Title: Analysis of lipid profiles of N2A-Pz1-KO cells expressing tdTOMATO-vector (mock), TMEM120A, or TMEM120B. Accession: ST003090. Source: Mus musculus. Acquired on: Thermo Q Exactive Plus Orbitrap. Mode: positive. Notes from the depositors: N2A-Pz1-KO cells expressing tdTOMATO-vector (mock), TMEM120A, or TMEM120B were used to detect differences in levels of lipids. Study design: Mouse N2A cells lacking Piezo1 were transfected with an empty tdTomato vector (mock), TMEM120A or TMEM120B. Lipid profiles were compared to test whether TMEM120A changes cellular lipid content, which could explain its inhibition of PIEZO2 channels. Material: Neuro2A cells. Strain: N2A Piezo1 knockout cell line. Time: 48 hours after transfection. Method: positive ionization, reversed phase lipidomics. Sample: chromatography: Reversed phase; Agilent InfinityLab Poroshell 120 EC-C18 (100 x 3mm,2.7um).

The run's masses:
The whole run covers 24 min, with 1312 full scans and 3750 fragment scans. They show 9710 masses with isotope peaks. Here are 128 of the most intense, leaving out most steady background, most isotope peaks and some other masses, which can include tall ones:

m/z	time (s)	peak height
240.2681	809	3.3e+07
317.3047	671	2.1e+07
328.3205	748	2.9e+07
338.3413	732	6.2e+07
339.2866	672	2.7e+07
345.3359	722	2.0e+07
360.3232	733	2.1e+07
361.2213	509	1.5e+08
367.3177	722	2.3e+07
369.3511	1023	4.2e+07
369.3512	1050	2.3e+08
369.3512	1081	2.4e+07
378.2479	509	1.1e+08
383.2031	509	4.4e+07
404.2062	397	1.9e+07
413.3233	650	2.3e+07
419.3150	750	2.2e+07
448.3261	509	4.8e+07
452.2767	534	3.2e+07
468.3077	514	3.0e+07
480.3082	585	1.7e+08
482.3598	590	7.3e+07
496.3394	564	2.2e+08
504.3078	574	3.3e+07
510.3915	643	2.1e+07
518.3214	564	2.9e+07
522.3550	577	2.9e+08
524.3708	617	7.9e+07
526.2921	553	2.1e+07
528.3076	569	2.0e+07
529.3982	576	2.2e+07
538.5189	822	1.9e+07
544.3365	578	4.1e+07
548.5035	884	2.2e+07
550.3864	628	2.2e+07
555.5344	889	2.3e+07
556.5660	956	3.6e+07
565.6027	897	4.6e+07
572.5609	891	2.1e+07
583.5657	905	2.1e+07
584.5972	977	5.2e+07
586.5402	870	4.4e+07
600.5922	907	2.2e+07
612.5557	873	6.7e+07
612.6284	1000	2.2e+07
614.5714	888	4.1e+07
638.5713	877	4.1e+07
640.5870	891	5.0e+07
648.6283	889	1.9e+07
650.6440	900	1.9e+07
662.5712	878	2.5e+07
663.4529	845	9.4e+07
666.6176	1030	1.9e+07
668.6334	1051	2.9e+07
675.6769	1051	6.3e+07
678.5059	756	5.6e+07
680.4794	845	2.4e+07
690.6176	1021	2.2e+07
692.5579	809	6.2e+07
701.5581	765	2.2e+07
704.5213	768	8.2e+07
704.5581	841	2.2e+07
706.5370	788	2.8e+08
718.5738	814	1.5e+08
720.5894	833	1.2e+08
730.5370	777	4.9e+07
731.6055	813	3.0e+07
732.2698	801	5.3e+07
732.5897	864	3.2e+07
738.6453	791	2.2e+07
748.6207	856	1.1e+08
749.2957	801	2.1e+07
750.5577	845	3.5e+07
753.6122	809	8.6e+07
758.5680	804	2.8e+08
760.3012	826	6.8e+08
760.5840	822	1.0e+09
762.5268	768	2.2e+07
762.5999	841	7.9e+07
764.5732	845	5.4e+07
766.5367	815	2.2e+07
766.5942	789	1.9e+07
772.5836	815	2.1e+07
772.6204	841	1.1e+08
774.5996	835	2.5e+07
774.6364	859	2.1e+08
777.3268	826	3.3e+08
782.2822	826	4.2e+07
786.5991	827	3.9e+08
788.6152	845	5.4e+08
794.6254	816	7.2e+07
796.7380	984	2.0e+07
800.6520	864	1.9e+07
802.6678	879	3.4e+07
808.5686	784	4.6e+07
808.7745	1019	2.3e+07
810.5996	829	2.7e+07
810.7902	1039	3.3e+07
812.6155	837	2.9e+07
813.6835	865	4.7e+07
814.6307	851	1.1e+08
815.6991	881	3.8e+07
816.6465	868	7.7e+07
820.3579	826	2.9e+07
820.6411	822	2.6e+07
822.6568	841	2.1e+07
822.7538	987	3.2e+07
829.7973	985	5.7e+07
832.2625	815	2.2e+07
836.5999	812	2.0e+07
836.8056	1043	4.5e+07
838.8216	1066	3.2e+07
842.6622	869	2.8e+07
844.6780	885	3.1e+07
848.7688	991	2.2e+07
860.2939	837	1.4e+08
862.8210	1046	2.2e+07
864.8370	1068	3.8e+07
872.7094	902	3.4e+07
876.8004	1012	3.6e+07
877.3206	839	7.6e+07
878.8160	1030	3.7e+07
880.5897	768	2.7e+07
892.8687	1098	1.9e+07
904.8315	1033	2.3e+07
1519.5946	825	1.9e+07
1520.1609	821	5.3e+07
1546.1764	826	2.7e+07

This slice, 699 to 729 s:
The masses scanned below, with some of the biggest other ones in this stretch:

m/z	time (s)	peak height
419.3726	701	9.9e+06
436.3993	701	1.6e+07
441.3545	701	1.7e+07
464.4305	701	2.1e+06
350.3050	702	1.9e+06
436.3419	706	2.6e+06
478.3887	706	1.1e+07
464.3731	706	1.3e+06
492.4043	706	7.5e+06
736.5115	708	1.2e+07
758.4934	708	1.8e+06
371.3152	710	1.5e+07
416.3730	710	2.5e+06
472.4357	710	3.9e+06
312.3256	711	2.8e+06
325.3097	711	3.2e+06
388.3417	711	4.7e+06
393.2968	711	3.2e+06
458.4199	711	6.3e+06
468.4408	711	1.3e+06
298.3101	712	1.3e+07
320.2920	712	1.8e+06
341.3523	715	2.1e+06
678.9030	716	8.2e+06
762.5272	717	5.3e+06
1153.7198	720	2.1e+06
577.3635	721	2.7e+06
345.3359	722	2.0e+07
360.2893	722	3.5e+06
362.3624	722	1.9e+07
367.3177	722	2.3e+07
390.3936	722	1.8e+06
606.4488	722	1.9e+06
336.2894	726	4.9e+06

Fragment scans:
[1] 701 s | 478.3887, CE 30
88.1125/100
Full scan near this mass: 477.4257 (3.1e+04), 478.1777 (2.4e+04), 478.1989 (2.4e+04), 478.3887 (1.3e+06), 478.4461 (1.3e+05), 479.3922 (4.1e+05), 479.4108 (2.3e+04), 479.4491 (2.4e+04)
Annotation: Composition C29H52NO4+; not identified further.
Peak formulas, by exact mass:
  88.1125: C5H14N+

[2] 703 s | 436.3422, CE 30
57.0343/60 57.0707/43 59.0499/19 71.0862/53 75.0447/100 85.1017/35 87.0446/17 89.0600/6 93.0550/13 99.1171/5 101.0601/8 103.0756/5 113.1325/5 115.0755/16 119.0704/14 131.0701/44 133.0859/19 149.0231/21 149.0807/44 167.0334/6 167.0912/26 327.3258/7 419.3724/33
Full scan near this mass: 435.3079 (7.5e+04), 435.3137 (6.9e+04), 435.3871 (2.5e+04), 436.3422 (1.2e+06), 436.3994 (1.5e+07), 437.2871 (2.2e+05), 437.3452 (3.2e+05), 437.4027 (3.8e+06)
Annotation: Tentative composition C26H46NO4+. A better scan would help confirm this. The spectrum may be mixed.
Peak formulas, by exact mass:
  57.0343: C3H5O+
  57.0707: C4H9+
  59.0499: C3H7O+
  71.0862: C5H11+
  75.0447: C3H7O2+
  85.1017: C6H13+
  87.0446: C4H7O2+
  93.0550: C3H9O3+
  99.1171: C7H15+
  101.0601: C5H9O2+
  103.0756: C5H11O2+
  113.1325: C8H17+
  115.0755: C6H11O2+
  119.0704: C5H11O3+
  131.0701: C6H11O3+
  149.0231: C8H5O3+
  149.0807: C6H13O4+
  167.0334: C8H7O4+
  327.3258: C21H43O2+
Candidates for C26H42O4 [M+NH4]+, with the chance of each:
  Diisononyl phthalate, CC(C)CCCCCCOC(=O)c1ccccc1C(=O)OCCCCCCC(C)C, p=0.20
  not listed, p=0.80

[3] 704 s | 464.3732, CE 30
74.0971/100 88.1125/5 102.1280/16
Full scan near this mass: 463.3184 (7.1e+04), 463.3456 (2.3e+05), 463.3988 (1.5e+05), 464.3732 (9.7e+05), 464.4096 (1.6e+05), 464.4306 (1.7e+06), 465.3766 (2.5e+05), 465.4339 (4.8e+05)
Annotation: Tentative composition C28H50NO4+. The spectrum may be mixed.
Peak formulas, by exact mass:
  74.0971: C4H12N+
  88.1125: C5H14N+
  102.1280: C6H16N+

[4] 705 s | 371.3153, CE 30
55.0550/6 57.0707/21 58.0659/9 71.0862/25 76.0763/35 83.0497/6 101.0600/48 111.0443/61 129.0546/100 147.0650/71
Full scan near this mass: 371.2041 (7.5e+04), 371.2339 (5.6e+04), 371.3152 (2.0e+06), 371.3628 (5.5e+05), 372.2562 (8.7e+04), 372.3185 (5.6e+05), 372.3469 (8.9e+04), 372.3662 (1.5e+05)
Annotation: [M+H]+ of Di(2-ethylhexyl) adipate (C22H42O4); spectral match. CCCCC(CC)COC(=O)CCCCC(=O)OCC(CC)CCCC.
Peak formulas, by exact mass:
  55.0550: C4H7+
  57.0707: C4H9+
  71.0862: C5H11+
  83.0497: C5H7O+
  101.0600: C5H9O2+
  111.0443: C6H7O2+
  129.0546: C6H9O3+
  147.0650: C6H11O4+

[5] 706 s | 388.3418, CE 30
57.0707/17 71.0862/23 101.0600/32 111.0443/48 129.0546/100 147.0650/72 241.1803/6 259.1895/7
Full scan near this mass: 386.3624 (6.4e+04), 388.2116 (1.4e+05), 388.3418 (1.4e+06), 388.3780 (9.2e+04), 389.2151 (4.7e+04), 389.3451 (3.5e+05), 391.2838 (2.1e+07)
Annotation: Appears at about the same time as scan 4, and the two masses fit one molecule, C22H42O4, as [M+H]+ there and [M+NH4]+ here. Di(2-ethylhexyl) adipate, CCCCC(CC)COC(=O)CCCCC(=O)OCC(CC)CCCC; C22H42O4, [M+NH4]+. No standard was run.
Peak formulas, by exact mass:
  57.0707: C4H9+
  71.0862: C5H11+
  101.0600: C5H9O2+
  111.0443: C6H7O2+
  129.0546: C6H9O3+
  147.0650: C6H11O4+
Candidates for C22H42O4 [M+NH4]+, with the chance of each:
  Di(2-ethylhexyl) adipate, CCCCC(CC)COC(=O)CCCCC(=O)OCC(CC)CCCC, p=0.93
  not listed, p=0.07

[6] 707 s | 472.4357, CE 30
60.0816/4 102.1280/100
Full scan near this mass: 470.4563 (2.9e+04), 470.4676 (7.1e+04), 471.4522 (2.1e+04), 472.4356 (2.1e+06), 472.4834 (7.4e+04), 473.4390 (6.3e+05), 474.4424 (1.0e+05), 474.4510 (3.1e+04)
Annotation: Tentative composition C28H58NO4+.
Peak formulas, by exact mass:
  60.0816: C3H10N+
  102.1280: C6H16N+

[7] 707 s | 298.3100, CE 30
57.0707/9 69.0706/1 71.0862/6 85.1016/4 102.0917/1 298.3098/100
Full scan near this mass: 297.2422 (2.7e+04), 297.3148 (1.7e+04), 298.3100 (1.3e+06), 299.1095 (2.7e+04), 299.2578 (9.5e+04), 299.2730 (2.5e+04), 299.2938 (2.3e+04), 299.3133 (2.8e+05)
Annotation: Composition C19H40NO+; not identified further.
Peak formulas, by exact mass:
  57.0707: C4H9+
  69.0706: C5H9+
  71.0862: C5H11+
  85.1016: C6H13+
  102.0917: C5H12NO+
  298.3098: C19H40NO+ precursor

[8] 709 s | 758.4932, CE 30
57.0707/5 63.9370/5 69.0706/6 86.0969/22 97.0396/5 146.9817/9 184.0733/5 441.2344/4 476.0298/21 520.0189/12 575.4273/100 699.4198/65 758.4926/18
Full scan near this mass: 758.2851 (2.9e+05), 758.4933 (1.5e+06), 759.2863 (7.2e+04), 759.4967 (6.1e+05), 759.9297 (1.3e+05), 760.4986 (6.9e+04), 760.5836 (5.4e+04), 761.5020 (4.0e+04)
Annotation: Tentative composition C38H74NNaO10P+. Another ion of the same compound would help confirm this.

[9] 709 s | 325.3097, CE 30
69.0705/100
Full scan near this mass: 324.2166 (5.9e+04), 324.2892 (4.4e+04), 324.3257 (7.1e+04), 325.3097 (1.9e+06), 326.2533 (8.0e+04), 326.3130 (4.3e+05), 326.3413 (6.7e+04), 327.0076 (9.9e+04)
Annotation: Likely formula C21H40O2 ([M+H]+, ion C21H41O2+).
Peak formulas, by exact mass:
  69.0705: C5H9+
Candidates for C21H40O2 [M+H]+, with the chance of each:
  3-Methyl-3-butenyl hexadecanoate, C=C(C)CCOC(=O)CCCCCCCCCCCCCCC, p=0.23
  2-methylbut-1-enyl hexadecanoate, CCCCCCCCCCCCCCCC(=O)OC=C(C)CC, p=0.04
  not listed, p=0.73

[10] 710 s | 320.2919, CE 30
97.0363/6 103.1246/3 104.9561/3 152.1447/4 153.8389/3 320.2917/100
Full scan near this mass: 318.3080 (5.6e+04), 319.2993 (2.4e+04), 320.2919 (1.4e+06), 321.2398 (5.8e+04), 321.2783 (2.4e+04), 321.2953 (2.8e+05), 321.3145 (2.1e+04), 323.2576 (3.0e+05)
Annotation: Composition C19H39NNaO+; not identified further. Another ion of the same compound would help confirm this.

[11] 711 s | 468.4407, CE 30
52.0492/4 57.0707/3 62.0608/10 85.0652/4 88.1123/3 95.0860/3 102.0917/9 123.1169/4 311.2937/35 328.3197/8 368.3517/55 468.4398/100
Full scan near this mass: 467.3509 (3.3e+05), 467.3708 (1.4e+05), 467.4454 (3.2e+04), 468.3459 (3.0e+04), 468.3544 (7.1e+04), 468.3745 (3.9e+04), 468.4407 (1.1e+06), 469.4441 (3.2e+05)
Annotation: Composition C29H58NO3+; not identified further.

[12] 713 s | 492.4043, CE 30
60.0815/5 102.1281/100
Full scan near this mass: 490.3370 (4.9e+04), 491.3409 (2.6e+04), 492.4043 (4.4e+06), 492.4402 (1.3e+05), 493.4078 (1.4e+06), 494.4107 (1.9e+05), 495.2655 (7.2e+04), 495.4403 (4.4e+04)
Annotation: Tentative composition C30H54NO4+.
Peak formulas, by exact mass:
  60.0815: C3H10N+
  102.1281: C6H16N+

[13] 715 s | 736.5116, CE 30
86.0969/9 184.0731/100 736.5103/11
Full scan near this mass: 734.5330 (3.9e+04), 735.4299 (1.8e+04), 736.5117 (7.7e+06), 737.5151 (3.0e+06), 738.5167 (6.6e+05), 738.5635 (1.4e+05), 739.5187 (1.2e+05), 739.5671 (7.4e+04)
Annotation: A weak lead: PC 30:1;O2, C38H74NO10P, [M+H]+.
Peak formulas, by exact mass:
  86.0969: C5H12N+
  184.0731: C5H15NO4P+
  736.5103: C38H75NO10P+ precursor

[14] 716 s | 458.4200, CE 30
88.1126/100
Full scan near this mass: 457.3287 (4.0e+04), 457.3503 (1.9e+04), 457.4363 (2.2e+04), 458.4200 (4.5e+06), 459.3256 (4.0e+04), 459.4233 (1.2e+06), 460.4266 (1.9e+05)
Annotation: Tentative composition C27H56NO4+. A better scan would help confirm this.
Peak formulas, by exact mass:
  88.1126: C5H14N+

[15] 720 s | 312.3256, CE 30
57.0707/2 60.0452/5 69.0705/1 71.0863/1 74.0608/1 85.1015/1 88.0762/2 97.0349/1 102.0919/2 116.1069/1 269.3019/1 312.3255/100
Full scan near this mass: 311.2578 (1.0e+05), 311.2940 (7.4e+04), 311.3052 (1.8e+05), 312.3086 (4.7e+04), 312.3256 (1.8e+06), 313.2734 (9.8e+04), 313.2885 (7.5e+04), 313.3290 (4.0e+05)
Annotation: Likely formula C20H41NO ([M+H]+, ion C20H42NO+).
Peak formulas, by exact mass:
  57.0707: C4H9+
  60.0452: C2H6NO+
  69.0705: C5H9+
  71.0863: C5H11+
  74.0608: C3H8NO+
  85.1015: C6H13+
  88.0762: C4H10NO+
  102.0919: C5H12NO+
  116.1069: C6H14NO+
  312.3255: C20H42NO+ precursor
Candidates for C20H41NO [M+H]+, with the chance of each:
  3,7,11,15-tetramethylhexadecanamide, CC(C)CCCC(C)CCCC(C)CCCC(C)CC(N)=O, p=0.18
  not listed, p=0.82

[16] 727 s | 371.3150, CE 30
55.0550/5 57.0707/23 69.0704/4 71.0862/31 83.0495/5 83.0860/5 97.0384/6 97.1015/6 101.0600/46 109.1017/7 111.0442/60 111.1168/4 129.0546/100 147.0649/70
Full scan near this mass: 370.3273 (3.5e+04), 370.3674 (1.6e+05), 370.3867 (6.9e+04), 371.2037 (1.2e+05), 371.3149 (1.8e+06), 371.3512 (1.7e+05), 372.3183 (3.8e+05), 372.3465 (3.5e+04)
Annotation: Di(2-ethylhexyl) adipate, C22H42O4, [M+H]+, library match (level 2). SMILES C(OC(=O)CCCCC(=O)OCC(CC)CCCC)C(CC)CCCC Regioisomers cannot be ruled out by MS2.
Peak formulas, by exact mass:
  55.0550: C4H7+
  57.0707: C4H9+
  71.0862: C5H11+
  83.0495: C5H7O+
  101.0600: C5H9O2+
  111.0442: C6H7O2+
  129.0546: C6H9O3+
  147.0649: C6H11O4+

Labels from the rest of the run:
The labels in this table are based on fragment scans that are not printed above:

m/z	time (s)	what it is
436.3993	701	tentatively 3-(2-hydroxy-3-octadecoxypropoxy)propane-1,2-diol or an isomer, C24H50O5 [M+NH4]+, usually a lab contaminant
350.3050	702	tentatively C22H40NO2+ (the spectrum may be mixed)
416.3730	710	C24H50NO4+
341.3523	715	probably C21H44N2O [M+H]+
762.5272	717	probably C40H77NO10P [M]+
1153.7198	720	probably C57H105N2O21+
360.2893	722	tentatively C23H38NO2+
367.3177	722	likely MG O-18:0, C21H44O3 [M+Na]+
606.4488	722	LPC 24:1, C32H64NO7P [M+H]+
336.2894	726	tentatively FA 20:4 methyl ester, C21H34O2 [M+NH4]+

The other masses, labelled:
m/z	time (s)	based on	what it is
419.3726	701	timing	probably [M+H]+ of the molecule that gives 436.3993 (C24H50O5), usually a lab contaminant
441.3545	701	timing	probably [M+Na]+ of the molecule that gives 436.3993 (C24H50O5), usually a lab contaminant
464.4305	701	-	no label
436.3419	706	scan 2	tentatively C26H46NO4+ (the spectrum may be mixed)
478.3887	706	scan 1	C29H52NO4+
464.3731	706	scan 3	tentatively C28H50NO4+ (the spectrum may be mixed)
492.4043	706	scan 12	tentatively C30H54NO4+
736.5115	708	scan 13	tentatively PC 30:1;O2, C38H74NO10P [M+H]+
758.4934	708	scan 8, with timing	probably [M+Na]+ of the molecule that gives 736.5115 (tentatively PC 30:1;O2)
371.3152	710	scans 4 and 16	putatively Di(2-ethylhexyl) adipate, C22H42O4 [M+H]+, usually a lab contaminant
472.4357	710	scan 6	tentatively C28H58NO4+
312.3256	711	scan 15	probably C20H41NO [M+H]+
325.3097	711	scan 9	probably C21H40O2 [M+H]+
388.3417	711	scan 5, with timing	probably [M+NH4]+ of the molecule that gives 371.3152 (putatively Di(2-ethylhexyl) adipate), usually a lab contaminant
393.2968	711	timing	probably [M+Na]+ of the molecule that gives 371.3152 (putatively Di(2-ethylhexyl) adipate), usually a lab contaminant
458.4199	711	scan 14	tentatively C27H56NO4+
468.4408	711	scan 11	probably C29H58NO3+
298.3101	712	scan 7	C19H40NO+
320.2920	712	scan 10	probably C19H39NNaO+
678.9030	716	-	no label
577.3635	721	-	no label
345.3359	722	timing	probably [M+H]+ of the molecule that gives 367.3177 (likely MG O-18:0)
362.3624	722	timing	probably [M+NH4]+ of the molecule that gives 367.3177 (likely MG O-18:0)
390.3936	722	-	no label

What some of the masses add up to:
- At 701 s, 3 masses probably come from one molecule, tentatively 3-(2-hydroxy-3-octadecoxypropoxy)propane-1,2-diol or an isomer (C24H50O5), usually a lab contaminant: 436.3993 [M+NH4]+, 419.3726 [M+H]+ and 441.3545 [M+Na]+.
- At 708 s, 2 masses probably come from one molecule, tentatively PC 30:1;O2 (C38H74NO10P): 736.5115 [M+H]+ and 758.4934 [M+Na]+.
- At 710 s, 3 masses probably come from one molecule, putatively Di(2-ethylhexyl) adipate (C22H42O4), usually a lab contaminant: 371.3152 [M+H]+, 393.2968 [M+Na]+ and 388.3417 [M+NH4]+.
- At 722 s, 3 masses probably come from one molecule, likely MG O-18:0 (C21H44O3): 367.3177 [M+Na]+, 345.3359 [M+H]+ and 362.3624 [M+NH4]+.